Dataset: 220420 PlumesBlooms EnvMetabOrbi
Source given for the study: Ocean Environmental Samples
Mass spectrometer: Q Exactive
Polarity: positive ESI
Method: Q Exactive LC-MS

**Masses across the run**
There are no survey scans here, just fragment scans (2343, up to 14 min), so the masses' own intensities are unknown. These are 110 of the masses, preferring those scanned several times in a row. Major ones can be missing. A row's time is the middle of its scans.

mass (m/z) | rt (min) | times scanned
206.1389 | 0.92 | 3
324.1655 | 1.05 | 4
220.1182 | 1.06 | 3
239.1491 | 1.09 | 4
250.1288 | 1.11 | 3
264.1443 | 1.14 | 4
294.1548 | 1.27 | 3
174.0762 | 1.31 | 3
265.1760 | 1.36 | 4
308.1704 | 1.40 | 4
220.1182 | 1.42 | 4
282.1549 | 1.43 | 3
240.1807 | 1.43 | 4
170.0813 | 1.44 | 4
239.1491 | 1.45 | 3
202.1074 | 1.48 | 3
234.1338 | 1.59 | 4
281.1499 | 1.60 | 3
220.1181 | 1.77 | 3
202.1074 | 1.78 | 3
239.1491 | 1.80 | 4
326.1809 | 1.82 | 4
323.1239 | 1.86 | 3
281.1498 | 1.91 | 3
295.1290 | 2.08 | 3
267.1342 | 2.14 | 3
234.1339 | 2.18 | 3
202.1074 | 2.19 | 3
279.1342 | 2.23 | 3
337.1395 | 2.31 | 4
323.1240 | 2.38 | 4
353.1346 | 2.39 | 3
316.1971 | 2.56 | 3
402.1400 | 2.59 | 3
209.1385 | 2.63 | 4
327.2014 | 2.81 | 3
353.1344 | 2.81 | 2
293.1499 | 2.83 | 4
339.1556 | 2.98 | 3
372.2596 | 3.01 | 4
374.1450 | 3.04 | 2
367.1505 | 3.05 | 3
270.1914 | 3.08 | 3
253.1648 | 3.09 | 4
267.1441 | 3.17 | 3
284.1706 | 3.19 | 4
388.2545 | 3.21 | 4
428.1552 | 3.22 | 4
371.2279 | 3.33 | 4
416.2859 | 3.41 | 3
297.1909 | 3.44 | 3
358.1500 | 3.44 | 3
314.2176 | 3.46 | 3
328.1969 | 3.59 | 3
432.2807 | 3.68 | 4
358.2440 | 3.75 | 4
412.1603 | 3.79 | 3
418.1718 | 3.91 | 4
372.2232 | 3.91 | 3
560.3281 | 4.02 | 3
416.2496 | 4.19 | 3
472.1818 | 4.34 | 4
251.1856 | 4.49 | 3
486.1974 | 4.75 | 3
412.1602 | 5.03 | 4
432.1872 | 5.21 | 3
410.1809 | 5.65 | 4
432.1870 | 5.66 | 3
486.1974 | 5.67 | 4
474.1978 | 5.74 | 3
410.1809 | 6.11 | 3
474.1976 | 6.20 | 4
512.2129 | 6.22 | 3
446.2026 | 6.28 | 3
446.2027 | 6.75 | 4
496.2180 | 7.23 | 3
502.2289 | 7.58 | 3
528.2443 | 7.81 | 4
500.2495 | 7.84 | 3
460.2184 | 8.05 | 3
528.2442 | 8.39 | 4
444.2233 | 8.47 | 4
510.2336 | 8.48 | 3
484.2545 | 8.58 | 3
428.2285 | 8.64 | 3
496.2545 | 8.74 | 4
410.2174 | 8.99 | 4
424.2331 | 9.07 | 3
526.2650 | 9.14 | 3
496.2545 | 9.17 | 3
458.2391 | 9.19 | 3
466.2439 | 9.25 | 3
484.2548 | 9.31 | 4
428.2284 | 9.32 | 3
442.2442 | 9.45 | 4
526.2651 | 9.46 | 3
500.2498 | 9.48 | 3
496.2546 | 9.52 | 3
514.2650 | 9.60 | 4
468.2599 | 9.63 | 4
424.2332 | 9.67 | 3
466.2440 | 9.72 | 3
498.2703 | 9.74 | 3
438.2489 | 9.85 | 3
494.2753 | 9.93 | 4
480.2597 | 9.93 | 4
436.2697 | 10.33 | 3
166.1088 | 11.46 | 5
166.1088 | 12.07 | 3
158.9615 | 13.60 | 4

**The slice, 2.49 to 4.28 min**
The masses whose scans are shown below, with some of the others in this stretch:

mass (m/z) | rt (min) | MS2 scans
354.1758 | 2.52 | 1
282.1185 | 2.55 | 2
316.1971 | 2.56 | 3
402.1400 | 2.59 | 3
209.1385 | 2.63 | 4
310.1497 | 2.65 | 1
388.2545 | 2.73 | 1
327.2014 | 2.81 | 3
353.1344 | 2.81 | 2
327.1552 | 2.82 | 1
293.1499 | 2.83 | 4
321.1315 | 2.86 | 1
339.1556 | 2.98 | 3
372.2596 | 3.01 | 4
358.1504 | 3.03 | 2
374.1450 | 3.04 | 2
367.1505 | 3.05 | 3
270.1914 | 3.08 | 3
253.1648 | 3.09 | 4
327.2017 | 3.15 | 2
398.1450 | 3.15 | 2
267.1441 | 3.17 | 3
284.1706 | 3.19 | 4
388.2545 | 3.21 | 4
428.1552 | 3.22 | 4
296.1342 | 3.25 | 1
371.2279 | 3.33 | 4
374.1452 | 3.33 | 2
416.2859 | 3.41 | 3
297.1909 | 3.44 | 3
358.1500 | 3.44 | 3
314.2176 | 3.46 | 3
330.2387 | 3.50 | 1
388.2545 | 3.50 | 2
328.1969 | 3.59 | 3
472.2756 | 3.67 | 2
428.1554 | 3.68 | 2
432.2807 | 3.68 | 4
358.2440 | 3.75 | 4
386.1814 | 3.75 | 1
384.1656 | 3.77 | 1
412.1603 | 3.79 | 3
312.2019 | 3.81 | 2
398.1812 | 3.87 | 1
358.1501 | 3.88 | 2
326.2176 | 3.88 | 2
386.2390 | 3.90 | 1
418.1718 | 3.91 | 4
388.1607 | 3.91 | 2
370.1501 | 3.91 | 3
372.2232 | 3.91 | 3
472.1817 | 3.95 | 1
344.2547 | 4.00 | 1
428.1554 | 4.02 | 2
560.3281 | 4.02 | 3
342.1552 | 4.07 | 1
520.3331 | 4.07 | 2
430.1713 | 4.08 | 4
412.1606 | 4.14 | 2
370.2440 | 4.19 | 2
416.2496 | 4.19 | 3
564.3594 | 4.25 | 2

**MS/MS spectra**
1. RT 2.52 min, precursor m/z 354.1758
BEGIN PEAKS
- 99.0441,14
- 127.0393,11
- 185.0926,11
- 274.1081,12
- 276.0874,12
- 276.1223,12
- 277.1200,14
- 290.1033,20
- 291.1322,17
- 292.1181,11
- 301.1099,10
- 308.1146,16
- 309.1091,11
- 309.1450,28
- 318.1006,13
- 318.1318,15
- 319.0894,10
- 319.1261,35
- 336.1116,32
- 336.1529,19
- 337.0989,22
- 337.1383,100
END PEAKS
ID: Small ions: 127.0393 C6H7O3+, 99.0441 C5H7O2+.

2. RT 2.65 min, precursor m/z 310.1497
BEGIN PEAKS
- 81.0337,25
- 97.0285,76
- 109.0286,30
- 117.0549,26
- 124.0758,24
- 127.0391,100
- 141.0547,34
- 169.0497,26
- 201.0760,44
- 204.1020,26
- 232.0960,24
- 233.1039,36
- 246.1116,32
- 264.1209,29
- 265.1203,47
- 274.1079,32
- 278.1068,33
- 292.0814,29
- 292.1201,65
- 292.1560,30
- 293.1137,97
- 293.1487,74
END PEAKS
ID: Composition C12H24NO8+; not identified further. A better scan would help confirm this.

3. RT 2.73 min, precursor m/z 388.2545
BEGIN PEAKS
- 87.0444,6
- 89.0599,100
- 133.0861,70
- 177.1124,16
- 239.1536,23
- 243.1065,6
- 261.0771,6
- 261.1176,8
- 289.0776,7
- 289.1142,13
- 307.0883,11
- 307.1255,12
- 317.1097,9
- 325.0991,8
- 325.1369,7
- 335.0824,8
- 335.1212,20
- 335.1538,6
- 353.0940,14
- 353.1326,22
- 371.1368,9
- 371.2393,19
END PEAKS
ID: Likely Octaethylene glycol, OCCOCCOCCOCCOCCOCCOCCOCCO (C16H34O9, [M+NH4]+). (p = 0.85).
Chance of each structure for C16H34O9 [M+NH4]+: Octaethylene glycol, OCCOCCOCCOCCOCCOCCOCCOCCO (85%); something else (15%)

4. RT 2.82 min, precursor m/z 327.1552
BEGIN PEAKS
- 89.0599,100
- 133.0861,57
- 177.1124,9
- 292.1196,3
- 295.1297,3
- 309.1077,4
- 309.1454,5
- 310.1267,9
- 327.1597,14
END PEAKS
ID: Tentative composition C15H23N2O6+. (p = 0.60)

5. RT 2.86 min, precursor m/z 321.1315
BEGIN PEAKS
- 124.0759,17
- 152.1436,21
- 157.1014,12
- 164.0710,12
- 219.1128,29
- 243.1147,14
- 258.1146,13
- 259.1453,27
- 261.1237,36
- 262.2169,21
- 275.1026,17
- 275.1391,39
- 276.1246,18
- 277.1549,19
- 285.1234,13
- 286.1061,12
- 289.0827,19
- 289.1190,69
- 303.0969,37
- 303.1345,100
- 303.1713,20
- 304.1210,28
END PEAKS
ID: Small ions: 157.1014 C12H13+, 124.0759 C7H10NO+.

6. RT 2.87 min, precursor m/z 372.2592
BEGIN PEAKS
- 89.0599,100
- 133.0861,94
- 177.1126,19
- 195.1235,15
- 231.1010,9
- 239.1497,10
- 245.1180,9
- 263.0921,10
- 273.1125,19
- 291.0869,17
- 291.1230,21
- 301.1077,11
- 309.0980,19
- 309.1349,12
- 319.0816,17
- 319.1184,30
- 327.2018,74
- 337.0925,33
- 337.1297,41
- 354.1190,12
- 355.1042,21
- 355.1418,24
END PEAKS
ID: Likely formula C16H34O8 ([M+NH4]+, ion C16H38NO8+). (p = 0.88) Likely class: Organooxygen compounds. A better scan would help confirm this.

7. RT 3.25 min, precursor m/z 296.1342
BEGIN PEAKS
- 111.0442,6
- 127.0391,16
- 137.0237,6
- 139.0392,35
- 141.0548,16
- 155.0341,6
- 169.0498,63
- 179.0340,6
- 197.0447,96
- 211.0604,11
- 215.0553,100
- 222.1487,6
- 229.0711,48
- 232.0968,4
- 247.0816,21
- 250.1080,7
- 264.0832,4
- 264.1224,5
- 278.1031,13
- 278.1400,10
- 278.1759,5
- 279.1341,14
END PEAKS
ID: Likely formula C11H18O8 ([M+NH4]+, ion C11H22NO8+). (p = 0.90)

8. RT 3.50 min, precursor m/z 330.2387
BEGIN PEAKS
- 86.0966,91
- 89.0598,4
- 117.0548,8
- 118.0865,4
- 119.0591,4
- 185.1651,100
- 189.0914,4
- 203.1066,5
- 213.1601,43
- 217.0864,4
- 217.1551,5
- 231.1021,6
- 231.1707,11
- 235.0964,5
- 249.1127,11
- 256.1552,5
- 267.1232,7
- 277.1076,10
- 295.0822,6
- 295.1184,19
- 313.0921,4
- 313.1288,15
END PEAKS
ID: [M+H]+ of C16H31N3O4; a weak lead is Ile-Val-Val, CCC(C)C(N)C(=O)NC(C(=O)NC(C(=O)O)C(C)C)C(C)C or something close to it. (p = 0.50)

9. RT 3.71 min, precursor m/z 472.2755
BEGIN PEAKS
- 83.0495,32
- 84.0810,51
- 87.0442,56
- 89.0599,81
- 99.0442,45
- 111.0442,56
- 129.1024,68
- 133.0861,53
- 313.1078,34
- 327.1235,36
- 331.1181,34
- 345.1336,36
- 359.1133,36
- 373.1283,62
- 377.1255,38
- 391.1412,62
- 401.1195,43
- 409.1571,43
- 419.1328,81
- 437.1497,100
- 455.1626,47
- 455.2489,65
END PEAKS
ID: Composition C20H42NO11+; not identified further. Much of the strong signal is not assigned to this ion.

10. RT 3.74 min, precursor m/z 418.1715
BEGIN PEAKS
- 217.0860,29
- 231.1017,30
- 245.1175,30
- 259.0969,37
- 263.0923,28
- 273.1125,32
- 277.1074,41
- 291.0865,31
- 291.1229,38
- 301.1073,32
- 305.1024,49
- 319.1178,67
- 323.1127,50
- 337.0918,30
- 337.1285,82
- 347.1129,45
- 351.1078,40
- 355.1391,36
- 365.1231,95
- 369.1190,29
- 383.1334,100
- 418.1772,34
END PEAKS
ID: Likely formula C18H24O10 ([M+NH4]+, ion C18H28NO10+). (p = 0.94)

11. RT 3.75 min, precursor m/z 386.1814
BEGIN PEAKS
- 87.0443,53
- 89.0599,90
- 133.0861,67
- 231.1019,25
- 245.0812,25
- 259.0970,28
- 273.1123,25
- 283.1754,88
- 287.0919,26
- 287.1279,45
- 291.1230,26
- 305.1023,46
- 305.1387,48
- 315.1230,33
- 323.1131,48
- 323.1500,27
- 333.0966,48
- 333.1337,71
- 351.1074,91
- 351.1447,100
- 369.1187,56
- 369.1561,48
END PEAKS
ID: Likely formula C18H24O8 ([M+NH4]+, ion C18H28NO8+). (p = 0.98)

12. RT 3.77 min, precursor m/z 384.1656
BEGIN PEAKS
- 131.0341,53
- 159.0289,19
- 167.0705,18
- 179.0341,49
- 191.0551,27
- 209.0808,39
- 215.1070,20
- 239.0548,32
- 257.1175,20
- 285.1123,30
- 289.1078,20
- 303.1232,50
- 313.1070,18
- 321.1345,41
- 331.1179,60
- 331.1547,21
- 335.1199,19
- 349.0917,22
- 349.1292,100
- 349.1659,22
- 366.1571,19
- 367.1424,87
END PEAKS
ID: Likely formula C18H22O8 ([M+NH4]+, ion C18H26NO8+). (p = 0.96)

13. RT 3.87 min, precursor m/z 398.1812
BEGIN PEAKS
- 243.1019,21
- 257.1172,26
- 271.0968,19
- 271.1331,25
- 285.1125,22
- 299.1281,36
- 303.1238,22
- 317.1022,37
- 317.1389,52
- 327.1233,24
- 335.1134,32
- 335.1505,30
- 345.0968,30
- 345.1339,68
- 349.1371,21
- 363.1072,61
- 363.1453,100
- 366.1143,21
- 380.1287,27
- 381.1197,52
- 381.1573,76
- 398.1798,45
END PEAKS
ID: Likely formula C19H24O8 ([M+NH4]+, ion C19H28NO8+). (p = 0.97)

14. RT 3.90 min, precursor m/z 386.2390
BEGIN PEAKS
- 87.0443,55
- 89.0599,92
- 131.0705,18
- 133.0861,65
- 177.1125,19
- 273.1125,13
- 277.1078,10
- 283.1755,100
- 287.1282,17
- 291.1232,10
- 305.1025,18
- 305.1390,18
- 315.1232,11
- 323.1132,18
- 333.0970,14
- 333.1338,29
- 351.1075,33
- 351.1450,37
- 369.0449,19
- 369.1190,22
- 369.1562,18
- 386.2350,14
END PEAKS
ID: Likely formula C16H32O9 ([M+NH4]+, ion C16H36NO9+). (p = 0.97)

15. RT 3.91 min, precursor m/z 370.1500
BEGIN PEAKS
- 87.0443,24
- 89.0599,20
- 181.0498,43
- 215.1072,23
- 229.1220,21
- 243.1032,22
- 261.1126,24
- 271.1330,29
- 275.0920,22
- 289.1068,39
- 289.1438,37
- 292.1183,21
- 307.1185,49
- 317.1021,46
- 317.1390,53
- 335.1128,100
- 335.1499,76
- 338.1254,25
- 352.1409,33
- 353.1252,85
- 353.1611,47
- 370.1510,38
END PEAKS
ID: Composition C17H24NO8+; not identified further. (p = 0.99)

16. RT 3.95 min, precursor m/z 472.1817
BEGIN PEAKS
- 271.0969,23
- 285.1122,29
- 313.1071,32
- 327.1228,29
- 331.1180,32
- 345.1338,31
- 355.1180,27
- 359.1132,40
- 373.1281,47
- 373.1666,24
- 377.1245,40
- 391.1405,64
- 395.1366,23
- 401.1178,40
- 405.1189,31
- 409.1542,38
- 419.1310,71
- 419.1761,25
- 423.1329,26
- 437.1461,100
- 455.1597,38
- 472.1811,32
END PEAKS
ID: Likely formula C21H26O11 ([M+NH4]+, ion C21H30NO11+). (p = 0.97)

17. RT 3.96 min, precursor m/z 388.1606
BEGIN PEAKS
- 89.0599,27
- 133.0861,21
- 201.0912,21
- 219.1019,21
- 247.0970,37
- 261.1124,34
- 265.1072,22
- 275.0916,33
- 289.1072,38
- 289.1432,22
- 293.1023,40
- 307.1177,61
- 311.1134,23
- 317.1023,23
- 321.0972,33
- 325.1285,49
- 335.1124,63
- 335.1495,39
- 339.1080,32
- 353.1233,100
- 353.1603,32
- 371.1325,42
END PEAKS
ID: Likely formula C17H22O9 ([M+NH4]+, ion C17H26NO9+). (p = 0.97) Likely class: Prenol lipids.

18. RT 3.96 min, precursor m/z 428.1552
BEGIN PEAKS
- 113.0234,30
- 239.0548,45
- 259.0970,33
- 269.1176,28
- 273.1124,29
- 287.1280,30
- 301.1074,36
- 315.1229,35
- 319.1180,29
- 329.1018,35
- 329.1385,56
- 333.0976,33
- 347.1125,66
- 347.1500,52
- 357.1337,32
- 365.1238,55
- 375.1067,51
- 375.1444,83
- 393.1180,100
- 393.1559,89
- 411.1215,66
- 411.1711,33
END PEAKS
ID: Likely formula C19H22O10 ([M+NH4]+, ion C19H26NO10+). (p = 0.97)

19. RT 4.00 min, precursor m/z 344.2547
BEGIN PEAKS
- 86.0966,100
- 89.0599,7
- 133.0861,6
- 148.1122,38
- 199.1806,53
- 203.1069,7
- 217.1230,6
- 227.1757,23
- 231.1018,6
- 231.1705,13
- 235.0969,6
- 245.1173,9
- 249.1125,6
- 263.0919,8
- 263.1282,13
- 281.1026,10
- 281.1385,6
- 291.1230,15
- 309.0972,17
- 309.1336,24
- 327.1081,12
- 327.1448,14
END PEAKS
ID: Likely formula C17H33N3O4 ([M+H]+, ion C17H34N3O4+). (p = 0.79).
Chance of each structure for C17H33N3O4 [M+H]+: Leu-Leu-Val, CC(C)CC(N)C(=O)NC(CC(C)C)C(=O)NC(C(=O)O)C(C)C (13%); Ile-Ile-Val, CCC(C)C(N)C(=O)NC(C(=O)NC(C(=O)O)C(C)C)C(C)CC (7%); Leu-Ile-Val, CCC(C)C(NC(=O)C(N)CC(C)C)C(=O)NC(C(=O)O)C(C)C (6%); Ile-Leu-Val, CCC(C)C(N)C(=O)NC(CC(C)C)C(=O)NC(C(=O)O)C(C)C (5%); CCCC(NC(=O)C(NC(=O)C(N)CC(C)C)C(C)CC)C(=O)O (in silico) (3%); something else (66%)

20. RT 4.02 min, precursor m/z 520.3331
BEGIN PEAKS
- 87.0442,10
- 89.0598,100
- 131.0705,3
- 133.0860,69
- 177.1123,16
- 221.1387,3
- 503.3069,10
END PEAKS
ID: Neutral formula C22H46O12 ([M+NH4]+); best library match undecaethylene glycol, SMILES OCCOCCOCCOCCOCCOCCOCCOCCOCCOCCOCCO.

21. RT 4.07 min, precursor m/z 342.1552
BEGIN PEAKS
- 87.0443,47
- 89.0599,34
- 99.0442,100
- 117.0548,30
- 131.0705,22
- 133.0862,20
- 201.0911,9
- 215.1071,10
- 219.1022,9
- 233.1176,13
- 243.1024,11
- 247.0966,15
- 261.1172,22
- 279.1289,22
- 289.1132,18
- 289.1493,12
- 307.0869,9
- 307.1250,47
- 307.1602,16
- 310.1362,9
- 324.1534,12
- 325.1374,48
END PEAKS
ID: Likely formula C16H20O7 ([M+NH4]+, ion C16H24NO7+). (p = 0.97)

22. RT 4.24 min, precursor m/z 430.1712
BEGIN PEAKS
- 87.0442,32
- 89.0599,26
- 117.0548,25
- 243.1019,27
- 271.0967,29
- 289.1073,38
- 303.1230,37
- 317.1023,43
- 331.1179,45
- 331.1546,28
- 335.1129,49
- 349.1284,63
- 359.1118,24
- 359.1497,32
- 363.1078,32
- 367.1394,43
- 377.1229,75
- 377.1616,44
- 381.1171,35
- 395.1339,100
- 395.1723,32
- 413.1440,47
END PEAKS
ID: Likely formula C19H24O10 ([M+NH4]+, ion C19H28NO10+). (p = 0.98)

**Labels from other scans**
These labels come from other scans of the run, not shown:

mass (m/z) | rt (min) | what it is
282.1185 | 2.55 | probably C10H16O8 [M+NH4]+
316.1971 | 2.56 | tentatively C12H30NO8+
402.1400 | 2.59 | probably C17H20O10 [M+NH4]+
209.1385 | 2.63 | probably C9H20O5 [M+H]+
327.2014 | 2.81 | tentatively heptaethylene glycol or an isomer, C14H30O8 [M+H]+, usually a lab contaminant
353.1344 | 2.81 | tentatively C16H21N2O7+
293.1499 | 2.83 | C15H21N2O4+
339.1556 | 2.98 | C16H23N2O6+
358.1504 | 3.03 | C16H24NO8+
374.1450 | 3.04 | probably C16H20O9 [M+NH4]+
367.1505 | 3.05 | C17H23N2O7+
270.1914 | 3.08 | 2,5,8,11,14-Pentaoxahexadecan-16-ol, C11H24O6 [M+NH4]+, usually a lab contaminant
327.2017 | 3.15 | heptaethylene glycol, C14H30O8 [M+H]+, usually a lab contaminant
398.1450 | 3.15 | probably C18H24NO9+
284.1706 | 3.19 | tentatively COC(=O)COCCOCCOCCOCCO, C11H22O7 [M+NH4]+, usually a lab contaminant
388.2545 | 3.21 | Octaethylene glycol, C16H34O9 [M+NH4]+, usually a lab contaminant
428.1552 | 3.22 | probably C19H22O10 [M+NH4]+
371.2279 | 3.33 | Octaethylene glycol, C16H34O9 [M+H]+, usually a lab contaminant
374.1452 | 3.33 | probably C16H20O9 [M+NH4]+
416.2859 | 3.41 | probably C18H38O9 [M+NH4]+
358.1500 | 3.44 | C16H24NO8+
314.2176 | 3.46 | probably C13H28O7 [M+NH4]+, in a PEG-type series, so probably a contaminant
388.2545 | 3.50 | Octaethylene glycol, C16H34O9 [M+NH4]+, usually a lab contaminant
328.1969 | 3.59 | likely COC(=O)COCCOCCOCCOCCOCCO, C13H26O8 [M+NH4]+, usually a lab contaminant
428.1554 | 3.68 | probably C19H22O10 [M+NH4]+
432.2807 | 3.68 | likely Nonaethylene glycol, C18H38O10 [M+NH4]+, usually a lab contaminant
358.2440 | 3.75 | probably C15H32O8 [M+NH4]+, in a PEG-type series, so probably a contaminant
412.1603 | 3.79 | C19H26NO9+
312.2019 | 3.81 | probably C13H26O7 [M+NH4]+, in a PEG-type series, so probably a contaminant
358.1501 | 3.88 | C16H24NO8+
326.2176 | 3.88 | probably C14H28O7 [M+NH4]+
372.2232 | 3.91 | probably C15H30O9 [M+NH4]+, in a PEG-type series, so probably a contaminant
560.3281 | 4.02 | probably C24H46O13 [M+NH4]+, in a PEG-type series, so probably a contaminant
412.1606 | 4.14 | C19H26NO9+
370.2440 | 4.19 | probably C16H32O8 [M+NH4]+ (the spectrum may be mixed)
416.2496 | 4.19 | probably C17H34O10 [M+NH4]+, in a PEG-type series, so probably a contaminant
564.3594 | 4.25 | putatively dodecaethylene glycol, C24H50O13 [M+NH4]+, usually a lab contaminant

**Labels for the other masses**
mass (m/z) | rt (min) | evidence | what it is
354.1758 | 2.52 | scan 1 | unknown
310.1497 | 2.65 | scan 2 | probably C12H24NO8+
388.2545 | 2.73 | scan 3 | likely Octaethylene glycol, C16H34O9 [M+NH4]+, usually a lab contaminant
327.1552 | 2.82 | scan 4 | tentatively C15H23N2O6+
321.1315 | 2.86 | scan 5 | unknown
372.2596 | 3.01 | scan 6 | probably C16H34O8 [M+NH4]+
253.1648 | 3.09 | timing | probably [M+H]+ of the molecule that gives 270.1914 (2,5,8,11,14-Pentaoxahexadecan-16-ol), usually a lab contaminant
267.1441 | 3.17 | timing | probably [M+H]+ of the molecule that gives 284.1706 (tentatively COC(=O)COCCOCCOCCOCCO), usually a lab contaminant
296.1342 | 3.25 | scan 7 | probably C11H18O8 [M+NH4]+
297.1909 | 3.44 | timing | probably [M+H]+ of the molecule that gives 314.2176 (C13H28O7), in a PEG-type series, so probably a contaminant
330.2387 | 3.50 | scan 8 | tentatively Ile-Val-Val or an isomer, C16H31N3O4 [M+H]+
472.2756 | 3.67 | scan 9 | probably C20H42NO11+ (the spectrum may be mixed), in a PEG-type series, so probably a contaminant
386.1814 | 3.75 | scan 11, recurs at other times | probably C18H24O8 [M+NH4]+ (perhaps background, or a peak's tail)
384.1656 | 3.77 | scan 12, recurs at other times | probably C18H22O8 [M+NH4]+ (perhaps background, or a peak's tail)
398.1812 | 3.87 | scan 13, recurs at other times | probably C19H24O8 [M+NH4]+ (perhaps background, or a peak's tail)
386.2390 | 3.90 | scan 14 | probably C16H32O9 [M+NH4]+
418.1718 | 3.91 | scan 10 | probably C18H24O10 [M+NH4]+
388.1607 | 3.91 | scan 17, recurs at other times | probably C17H22O9 [M+NH4]+ (perhaps background, or a peak's tail)
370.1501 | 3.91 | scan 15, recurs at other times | C17H24NO8+ (perhaps background, or a peak's tail)
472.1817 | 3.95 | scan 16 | probably C21H26O11 [M+NH4]+
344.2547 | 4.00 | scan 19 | probably C17H33N3O4 [M+H]+
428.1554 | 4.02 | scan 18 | probably C19H22O10 [M+NH4]+
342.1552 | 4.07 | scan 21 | probably C16H20O7 [M+NH4]+
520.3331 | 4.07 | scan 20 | putatively undecaethylene glycol, C22H46O12 [M+NH4]+, usually a lab contaminant
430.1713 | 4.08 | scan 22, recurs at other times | probably C19H24O10 [M+NH4]+ (perhaps background, or a peak's tail)

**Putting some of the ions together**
- At 3.08 min, 2 masses probably come from one molecule, 2,5,8,11,14-Pentaoxahexadecan-16-ol (C11H24O6), usually a lab contaminant: 270.1914 [M+NH4]+ and 253.1648 [M+H]+.
- At 3.19 min, 2 masses probably come from one molecule, tentatively COC(=O)COCCOCCOCCOCCO (C11H22O7), usually a lab contaminant: 284.1706 [M+NH4]+ and 267.1441 [M+H]+.
- At 3.46 min, 2 masses probably come from one molecule, C13H28O7, in a PEG-type series, so probably a contaminant: 314.2176 [M+NH4]+ and 297.1909 [M+H]+.